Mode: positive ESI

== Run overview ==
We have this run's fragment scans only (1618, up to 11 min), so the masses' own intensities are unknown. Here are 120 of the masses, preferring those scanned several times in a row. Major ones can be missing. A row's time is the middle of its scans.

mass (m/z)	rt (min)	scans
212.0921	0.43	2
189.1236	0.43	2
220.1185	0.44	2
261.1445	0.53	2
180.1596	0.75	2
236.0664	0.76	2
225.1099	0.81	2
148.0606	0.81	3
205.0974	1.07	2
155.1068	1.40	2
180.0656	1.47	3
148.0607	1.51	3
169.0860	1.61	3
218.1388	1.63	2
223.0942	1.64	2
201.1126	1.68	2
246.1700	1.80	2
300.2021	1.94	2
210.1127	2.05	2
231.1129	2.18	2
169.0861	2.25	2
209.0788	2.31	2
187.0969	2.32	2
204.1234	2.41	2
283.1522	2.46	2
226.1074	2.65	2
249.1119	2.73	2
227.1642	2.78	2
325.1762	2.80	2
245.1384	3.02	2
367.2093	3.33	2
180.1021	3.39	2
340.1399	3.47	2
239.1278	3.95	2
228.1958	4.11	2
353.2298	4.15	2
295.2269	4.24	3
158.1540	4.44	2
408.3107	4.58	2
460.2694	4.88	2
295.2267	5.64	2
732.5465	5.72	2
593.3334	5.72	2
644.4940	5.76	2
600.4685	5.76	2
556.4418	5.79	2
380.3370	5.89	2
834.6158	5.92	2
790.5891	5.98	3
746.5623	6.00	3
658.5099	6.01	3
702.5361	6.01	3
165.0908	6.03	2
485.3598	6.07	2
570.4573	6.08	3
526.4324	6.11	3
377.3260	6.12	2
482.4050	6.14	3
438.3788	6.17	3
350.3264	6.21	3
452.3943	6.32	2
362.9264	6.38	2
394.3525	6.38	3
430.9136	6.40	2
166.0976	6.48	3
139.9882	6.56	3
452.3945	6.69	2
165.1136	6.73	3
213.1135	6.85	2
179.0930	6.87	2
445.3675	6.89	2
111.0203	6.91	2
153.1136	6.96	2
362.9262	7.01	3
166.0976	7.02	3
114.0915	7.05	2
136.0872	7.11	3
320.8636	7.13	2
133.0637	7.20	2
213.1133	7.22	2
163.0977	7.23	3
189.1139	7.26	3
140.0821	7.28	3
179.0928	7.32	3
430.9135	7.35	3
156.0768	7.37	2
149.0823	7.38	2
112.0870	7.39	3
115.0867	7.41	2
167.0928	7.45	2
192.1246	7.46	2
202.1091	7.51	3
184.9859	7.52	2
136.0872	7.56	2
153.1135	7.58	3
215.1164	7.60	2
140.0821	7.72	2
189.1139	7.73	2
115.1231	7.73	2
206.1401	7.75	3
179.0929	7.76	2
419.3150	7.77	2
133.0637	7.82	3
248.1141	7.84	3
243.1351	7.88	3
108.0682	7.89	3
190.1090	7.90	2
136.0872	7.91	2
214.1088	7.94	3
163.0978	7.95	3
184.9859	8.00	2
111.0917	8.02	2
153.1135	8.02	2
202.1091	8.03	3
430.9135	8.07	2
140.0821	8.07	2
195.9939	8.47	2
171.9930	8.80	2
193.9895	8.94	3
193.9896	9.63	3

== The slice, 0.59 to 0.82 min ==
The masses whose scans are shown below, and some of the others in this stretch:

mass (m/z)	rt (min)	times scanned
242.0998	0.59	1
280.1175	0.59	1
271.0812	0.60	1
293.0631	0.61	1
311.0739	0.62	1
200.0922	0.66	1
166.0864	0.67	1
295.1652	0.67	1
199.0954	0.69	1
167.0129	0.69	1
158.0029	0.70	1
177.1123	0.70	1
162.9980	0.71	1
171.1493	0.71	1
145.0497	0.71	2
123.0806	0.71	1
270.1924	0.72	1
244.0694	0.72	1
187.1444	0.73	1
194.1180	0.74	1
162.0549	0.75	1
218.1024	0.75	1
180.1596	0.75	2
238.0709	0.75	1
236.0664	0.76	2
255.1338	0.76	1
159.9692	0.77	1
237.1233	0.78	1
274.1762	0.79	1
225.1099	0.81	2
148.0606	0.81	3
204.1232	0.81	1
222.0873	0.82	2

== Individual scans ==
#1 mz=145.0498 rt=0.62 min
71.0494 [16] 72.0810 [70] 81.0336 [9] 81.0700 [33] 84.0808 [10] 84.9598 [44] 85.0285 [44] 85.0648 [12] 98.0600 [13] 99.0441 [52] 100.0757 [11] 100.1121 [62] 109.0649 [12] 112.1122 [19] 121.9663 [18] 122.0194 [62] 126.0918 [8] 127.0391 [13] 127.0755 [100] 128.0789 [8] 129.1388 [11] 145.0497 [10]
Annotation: Tentative composition C6H9O4+. Some main peaks are unassigned, so the spectrum may be mixed.

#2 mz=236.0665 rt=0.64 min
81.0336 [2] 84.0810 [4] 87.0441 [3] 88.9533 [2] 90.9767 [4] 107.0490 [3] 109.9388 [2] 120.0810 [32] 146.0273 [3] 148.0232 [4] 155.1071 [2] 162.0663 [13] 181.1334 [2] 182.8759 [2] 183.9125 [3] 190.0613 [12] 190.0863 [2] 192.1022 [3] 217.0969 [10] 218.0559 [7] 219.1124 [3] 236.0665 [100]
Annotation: C10H10N3O4+; most likely C10H9N3O4 as [M+H]+. No structure assigned.
Peak assignments:
81.0336 = C5H5O+
87.0441 = C4H7O2+
107.0490 = C7H7O+
120.0810 = C8H10N+
162.0663 = C8H8N3O+ loss of C2H2O3
190.0613 = C9H8N3O2+ loss of CH2O2
218.0559 = C10H8N3O3+ loss of H2O
236.0665 = C10H10N3O4+ precursor

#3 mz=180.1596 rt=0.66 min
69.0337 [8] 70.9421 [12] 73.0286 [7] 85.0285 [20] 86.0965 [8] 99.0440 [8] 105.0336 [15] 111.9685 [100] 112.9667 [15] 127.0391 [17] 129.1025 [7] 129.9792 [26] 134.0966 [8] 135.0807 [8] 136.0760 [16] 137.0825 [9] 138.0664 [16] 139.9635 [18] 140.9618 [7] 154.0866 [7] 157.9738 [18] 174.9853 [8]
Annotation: Likely inorganic or metal-containing ion. This scan alone may not settle the call.

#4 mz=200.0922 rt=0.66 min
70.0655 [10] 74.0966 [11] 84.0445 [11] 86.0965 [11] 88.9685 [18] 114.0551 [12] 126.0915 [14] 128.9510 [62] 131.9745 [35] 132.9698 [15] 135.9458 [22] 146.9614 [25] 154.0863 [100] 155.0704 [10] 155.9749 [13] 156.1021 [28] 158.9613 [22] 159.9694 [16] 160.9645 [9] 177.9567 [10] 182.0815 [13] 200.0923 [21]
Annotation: Tentative composition C9H14NO4+. This scan alone may not settle the call.

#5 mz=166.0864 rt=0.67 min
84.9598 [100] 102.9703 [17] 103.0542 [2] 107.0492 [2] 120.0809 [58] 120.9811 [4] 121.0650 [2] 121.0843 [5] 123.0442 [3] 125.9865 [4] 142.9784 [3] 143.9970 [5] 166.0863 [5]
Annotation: [M+H]+ of C9H11NO2, probably Phenylalanine, NC(Cc1ccccc1)C(=O)O. Some main peaks are unassigned, so the spectrum may be mixed.

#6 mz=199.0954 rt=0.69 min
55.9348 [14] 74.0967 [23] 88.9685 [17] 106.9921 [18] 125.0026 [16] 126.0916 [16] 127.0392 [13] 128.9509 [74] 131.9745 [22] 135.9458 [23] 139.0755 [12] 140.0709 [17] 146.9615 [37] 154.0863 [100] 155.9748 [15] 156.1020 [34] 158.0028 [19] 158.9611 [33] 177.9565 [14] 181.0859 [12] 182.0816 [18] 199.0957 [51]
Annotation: Neutral losses: H2O to 181.0859, C2H4O2 to 139.0755. Low-mass fragments fit 154.0863 C8H12NO2+, 140.0709 C7H10NO2+, 139.0755 C8H11O2+, 127.0392 C6H7O3+, 126.0916 C7H12NO+. Formula: undetermined. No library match.

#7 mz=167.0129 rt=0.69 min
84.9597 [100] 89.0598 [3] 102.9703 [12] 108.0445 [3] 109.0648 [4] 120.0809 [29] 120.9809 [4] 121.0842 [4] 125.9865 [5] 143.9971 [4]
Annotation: Probably not a sample metabolite as such: calcium adduct ion, CaC5H7N2O2+.

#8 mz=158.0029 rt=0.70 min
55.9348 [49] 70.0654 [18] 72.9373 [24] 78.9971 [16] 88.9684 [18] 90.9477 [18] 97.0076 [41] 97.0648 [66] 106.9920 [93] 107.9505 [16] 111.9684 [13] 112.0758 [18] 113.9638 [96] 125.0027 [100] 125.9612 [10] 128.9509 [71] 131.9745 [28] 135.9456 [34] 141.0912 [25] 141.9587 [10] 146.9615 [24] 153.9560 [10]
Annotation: Probably not a sample metabolite as such: iron adduct ion, FeC5H10O2+.

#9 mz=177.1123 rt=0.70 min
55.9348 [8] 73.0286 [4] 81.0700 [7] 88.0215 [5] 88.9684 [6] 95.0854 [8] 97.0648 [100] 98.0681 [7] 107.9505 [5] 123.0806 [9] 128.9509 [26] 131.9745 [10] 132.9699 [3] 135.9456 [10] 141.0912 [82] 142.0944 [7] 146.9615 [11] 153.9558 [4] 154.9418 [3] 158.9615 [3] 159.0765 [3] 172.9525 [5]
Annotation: C8H17O4+; most likely C8H16O4 as [M+H]+. No structure assigned.
Possible structures for C8H16O4 [M+H]+ (probability):
CC(O)C1(O)CCC(O)OC1C (in silico), p=0.18
2,3-Dihydropyrenophorolic acid, CC(O)CCC(O)CCC(=O)O, p=0.04
something else, p=0.78
Peak assignments:
81.0700 = C6H9+
95.0854 = C7H11+
97.0648 = C6H9O+
123.0806 = C8H11O+ loss of 3 H2O
141.0912 = C8H13O2+ loss of 2 H2O

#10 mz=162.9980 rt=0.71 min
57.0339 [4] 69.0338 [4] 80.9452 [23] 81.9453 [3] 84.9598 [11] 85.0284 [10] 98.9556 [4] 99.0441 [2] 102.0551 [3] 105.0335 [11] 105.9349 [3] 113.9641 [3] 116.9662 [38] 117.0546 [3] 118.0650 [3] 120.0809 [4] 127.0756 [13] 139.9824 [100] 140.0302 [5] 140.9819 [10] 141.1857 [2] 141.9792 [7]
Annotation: Likely inorganic or metal-containing ion.

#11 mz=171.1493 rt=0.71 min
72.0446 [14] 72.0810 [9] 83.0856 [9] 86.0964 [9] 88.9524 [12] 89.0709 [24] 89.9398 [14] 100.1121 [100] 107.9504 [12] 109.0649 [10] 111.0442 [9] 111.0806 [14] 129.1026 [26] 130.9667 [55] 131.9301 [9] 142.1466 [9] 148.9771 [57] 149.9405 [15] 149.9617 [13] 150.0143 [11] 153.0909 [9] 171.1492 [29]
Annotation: Tentative composition C9H19N2O+.

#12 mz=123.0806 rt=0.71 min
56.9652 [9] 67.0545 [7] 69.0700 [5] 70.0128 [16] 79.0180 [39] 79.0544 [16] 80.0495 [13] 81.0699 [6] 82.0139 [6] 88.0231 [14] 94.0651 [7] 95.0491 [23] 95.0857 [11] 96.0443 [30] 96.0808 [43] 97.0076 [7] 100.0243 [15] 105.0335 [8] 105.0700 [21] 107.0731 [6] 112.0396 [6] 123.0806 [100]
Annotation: C8H11O+; most likely C8H10O as [M+H]+. No structure assigned.

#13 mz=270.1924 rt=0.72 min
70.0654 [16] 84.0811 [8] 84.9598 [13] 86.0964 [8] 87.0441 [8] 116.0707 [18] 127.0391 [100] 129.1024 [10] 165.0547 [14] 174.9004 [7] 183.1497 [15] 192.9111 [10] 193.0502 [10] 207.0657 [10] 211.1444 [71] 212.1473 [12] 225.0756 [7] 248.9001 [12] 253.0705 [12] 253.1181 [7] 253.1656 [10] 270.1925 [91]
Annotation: Tentative composition C12H24N5O2+. This scan alone may not settle the call.

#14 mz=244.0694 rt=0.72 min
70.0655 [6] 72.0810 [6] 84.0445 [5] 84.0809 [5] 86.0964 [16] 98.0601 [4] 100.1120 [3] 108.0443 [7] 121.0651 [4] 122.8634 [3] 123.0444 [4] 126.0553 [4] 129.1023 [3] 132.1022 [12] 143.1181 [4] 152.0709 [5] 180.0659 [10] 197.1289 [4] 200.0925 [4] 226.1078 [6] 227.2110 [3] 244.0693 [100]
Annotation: The ion is C10H11N3NaO3+. Another ion of the same compound would help confirm this.

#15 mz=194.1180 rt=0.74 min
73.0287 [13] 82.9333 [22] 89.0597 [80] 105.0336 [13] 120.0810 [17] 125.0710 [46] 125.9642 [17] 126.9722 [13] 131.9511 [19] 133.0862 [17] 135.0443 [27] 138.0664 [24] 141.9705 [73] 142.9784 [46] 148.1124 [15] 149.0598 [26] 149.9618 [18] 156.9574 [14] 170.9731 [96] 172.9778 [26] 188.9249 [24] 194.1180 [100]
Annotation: The ion is C11H16NO2+. This scan alone may not settle the call. Some main peaks are unassigned, so the spectrum may be mixed.

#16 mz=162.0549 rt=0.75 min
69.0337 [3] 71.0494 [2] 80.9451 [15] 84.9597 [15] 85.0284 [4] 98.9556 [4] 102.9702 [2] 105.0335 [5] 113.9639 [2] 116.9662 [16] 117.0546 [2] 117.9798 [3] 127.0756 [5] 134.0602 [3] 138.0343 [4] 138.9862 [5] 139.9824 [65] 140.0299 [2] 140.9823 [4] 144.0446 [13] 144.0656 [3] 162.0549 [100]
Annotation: Tentative composition C9H8NO2+.

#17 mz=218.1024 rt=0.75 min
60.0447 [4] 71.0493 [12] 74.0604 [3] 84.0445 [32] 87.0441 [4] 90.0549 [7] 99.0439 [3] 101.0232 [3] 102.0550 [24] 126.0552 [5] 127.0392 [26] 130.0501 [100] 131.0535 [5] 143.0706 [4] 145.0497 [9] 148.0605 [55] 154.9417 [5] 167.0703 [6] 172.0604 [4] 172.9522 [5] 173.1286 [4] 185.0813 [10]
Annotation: Tentatively 2-(butanoylamino)pentanedioic acid, CCCC(=O)NC(CCC(=O)O)C(=O)O (C9H15NO5, [M+H]+).
Possible structures for C9H15NO5 [M+H]+ (probability):
2-(butanoylamino)pentanedioic acid, CCCC(=O)NC(CCC(=O)O)C(=O)O, p=0.65
something else, p=0.35
Peak assignments:
60.0447 = C2H6NO+
71.0493 = C4H7O+
84.0445 = C4H6NO+
90.0549 = C3H8NO2+
102.0550 = C4H8NO2+
126.0552 = C6H8NO2+ loss of C3H8O3
127.0392 = C6H7O3+ loss of C3H9NO2
130.0501 = C5H8NO3+ loss of C4H8O2
143.0706 = C7H11O3+ loss of C2H5NO2
145.0497 = C6H9O4+ loss of C3H7NO
148.0605 = C5H10NO4+ loss of C4H6O
172.0604 = C7H10NO4+ loss of C2H6O

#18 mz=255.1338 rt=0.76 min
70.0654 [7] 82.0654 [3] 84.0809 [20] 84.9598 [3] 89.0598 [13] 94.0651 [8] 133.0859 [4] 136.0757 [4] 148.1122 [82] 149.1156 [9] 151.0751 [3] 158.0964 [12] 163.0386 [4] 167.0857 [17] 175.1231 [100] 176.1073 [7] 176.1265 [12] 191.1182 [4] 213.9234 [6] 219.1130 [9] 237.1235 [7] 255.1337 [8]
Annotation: Tentatively pyrraline, NC(CCCCn1c(C=O)ccc1CO)C(=O)O (C12H18N2O4, [M+H]+).
Possible structures for C12H18N2O4 [M+H]+ (probability):
pyrraline, NC(CCCCn1c(C=O)ccc1CO)C(=O)O, p=0.68
NC(CCCCc1cc(CO)[nH]c1C=O)C(=O)O, p=0.04
something else, p=0.28
Peak assignments:
70.0654 = C4H8N+
84.0809 = C5H10N+
89.0598 = C4H9O2+
94.0651 = C6H8N+
133.0859 = C6H13O3+
148.1122 = C10H14N+
158.0964 = C11H12N+
163.0386 = C9H7O3+
175.1231 = C11H15N2+ loss of CH4O4
176.1073 = C11H14NO+ loss of CH5NO3
191.1182 = C11H15N2O+ loss of CH2O2 + H2O
219.1130 = C12H15N2O2+ loss of 2 H2O
237.1235 = C12H17N2O3+ loss of H2O
255.1337 = C12H19N2O4+ precursor

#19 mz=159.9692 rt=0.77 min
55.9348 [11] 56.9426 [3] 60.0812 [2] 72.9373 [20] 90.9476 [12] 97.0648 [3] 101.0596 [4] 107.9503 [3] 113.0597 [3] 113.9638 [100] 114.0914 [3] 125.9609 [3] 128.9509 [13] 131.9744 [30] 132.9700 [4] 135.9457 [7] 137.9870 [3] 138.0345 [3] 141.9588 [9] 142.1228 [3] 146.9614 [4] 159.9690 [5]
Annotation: Likely inorganic or metal-containing ion.

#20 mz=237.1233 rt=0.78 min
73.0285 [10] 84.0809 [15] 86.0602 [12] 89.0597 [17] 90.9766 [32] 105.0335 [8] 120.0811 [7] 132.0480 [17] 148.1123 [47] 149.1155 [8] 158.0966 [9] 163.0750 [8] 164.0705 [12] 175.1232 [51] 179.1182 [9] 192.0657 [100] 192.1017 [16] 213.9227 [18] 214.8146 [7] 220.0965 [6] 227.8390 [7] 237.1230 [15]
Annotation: Appears at about the same time as scan 18, and the two masses fit one molecule, C12H18N2O4, as [M+H]+ there and [M+H-H2O]+ here. The ion is then C12H17N2O3+.
Possible structures for C12H18N2O4 [M+H-H2O]+ (probability):
pyrraline, NC(CCCCn1c(C=O)ccc1CO)C(=O)O, p=0.15
something else, p=0.85
Peak assignments:
73.0285 = C3H5O2+
84.0809 = C5H10N+
86.0602 = C4H8NO+
105.0335 = C7H5O+
120.0811 = C8H10N+
148.1123 = C10H14N+ loss of C2H3NO3
158.0966 = C11H12N+ loss of CH5NO3
163.0750 = C10H11O2+ loss of C2H6N2O
164.0705 = C9H10NO2+ loss of C3H7NO
175.1232 = C11H15N2+ loss of CH2O3
179.1182 = C10H15N2O+ loss of C2H2O2
192.0657 = C10H10NO3+ loss of C2H7N
192.1017 = C11H14NO2+ loss of CH3NO
220.0965 = C12H14NO3+ loss of NH3
237.1230 = C12H17N2O3+ precursor

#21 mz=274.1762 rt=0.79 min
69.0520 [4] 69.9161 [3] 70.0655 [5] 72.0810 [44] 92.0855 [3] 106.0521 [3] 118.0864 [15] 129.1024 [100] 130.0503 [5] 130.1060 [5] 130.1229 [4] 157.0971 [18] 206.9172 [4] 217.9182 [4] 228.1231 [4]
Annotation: C12H24N3O4+; most likely C12H23N3O4 as [M+H]+. No structure assigned.
Possible structures for C12H23N3O4 [M+H]+ (probability):
Gly-Val-Val, CC(C)C(NC(=O)C(NC(=O)CN)C(C)C)C(=O)O, p=0.45
Val-Gly-Val, CC(C)C(N)C(=O)NCC(=O)NC(C(=O)O)C(C)C, p=0.05
something else, p=0.50
Peak assignments:
70.0655 = C4H8N+
72.0810 = C4H10N+
118.0864 = C5H12NO2+
129.1024 = C6H13N2O+
130.0503 = C5H8NO3+
130.1229 = C7H16NO+
157.0971 = C7H13N2O2+
228.1231 = C11H18NO4+ loss of CH6N2

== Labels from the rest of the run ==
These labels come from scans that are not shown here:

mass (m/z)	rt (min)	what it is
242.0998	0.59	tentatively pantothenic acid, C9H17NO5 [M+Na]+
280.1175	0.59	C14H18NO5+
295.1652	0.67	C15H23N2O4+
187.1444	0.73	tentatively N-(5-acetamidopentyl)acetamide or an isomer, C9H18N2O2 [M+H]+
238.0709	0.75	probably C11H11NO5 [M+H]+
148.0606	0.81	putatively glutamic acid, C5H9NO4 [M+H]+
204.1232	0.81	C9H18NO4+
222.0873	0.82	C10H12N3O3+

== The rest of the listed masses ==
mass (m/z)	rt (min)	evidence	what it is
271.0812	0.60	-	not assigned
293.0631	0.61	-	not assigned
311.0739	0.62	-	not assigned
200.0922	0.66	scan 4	tentatively C9H14NO4+
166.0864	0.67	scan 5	likely Phenylalanine, C9H11NO2 [M+H]+ (the spectrum may be mixed)
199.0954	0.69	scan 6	not assigned
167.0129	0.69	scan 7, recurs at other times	probably a calcium adduct ion (perhaps background, or a peak's tail)
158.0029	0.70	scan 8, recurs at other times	probably an iron adduct ion (perhaps background, or a peak's tail)
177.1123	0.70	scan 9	probably C8H16O4 [M+H]+
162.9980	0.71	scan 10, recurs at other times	probably an inorganic or metal-containing ion (perhaps background, or a peak's tail)
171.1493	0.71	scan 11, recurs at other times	tentatively C9H19N2O+ (perhaps background, or a peak's tail)
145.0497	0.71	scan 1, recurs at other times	tentatively C6H9O4+ (the spectrum may be mixed) (perhaps background, or a peak's tail)
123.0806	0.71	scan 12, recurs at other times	probably C8H10O [M+H]+ (perhaps background, or a peak's tail)
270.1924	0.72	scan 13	tentatively C12H24N5O2+
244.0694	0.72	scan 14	probably C10H11N3NaO3+
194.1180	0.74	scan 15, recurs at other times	probably C11H16NO2+ (the spectrum may be mixed) (perhaps background, or a peak's tail)
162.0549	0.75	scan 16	tentatively C9H8NO2+
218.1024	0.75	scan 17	tentatively 2-(butanoylamino)pentanedioic acid, C9H15NO5 [M+H]+
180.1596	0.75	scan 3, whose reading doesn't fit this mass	not assigned
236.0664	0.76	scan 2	probably C10H9N3O4 [M+H]+
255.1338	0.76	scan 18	tentatively pyrraline, C12H18N2O4 [M+H]+
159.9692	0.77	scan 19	probably an inorganic or metal-containing ion
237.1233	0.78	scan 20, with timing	probably [M+H-H2O]+ of the molecule that gives 255.1338 (tentatively pyrraline)
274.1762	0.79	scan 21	probably C12H23N3O4 [M+H]+
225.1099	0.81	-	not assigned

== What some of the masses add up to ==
- At 0.76 min, 2 masses probably come from one molecule, tentatively pyrraline (C12H18N2O4): 255.1338 [M+H]+ and 237.1233 [M+H-H2O]+.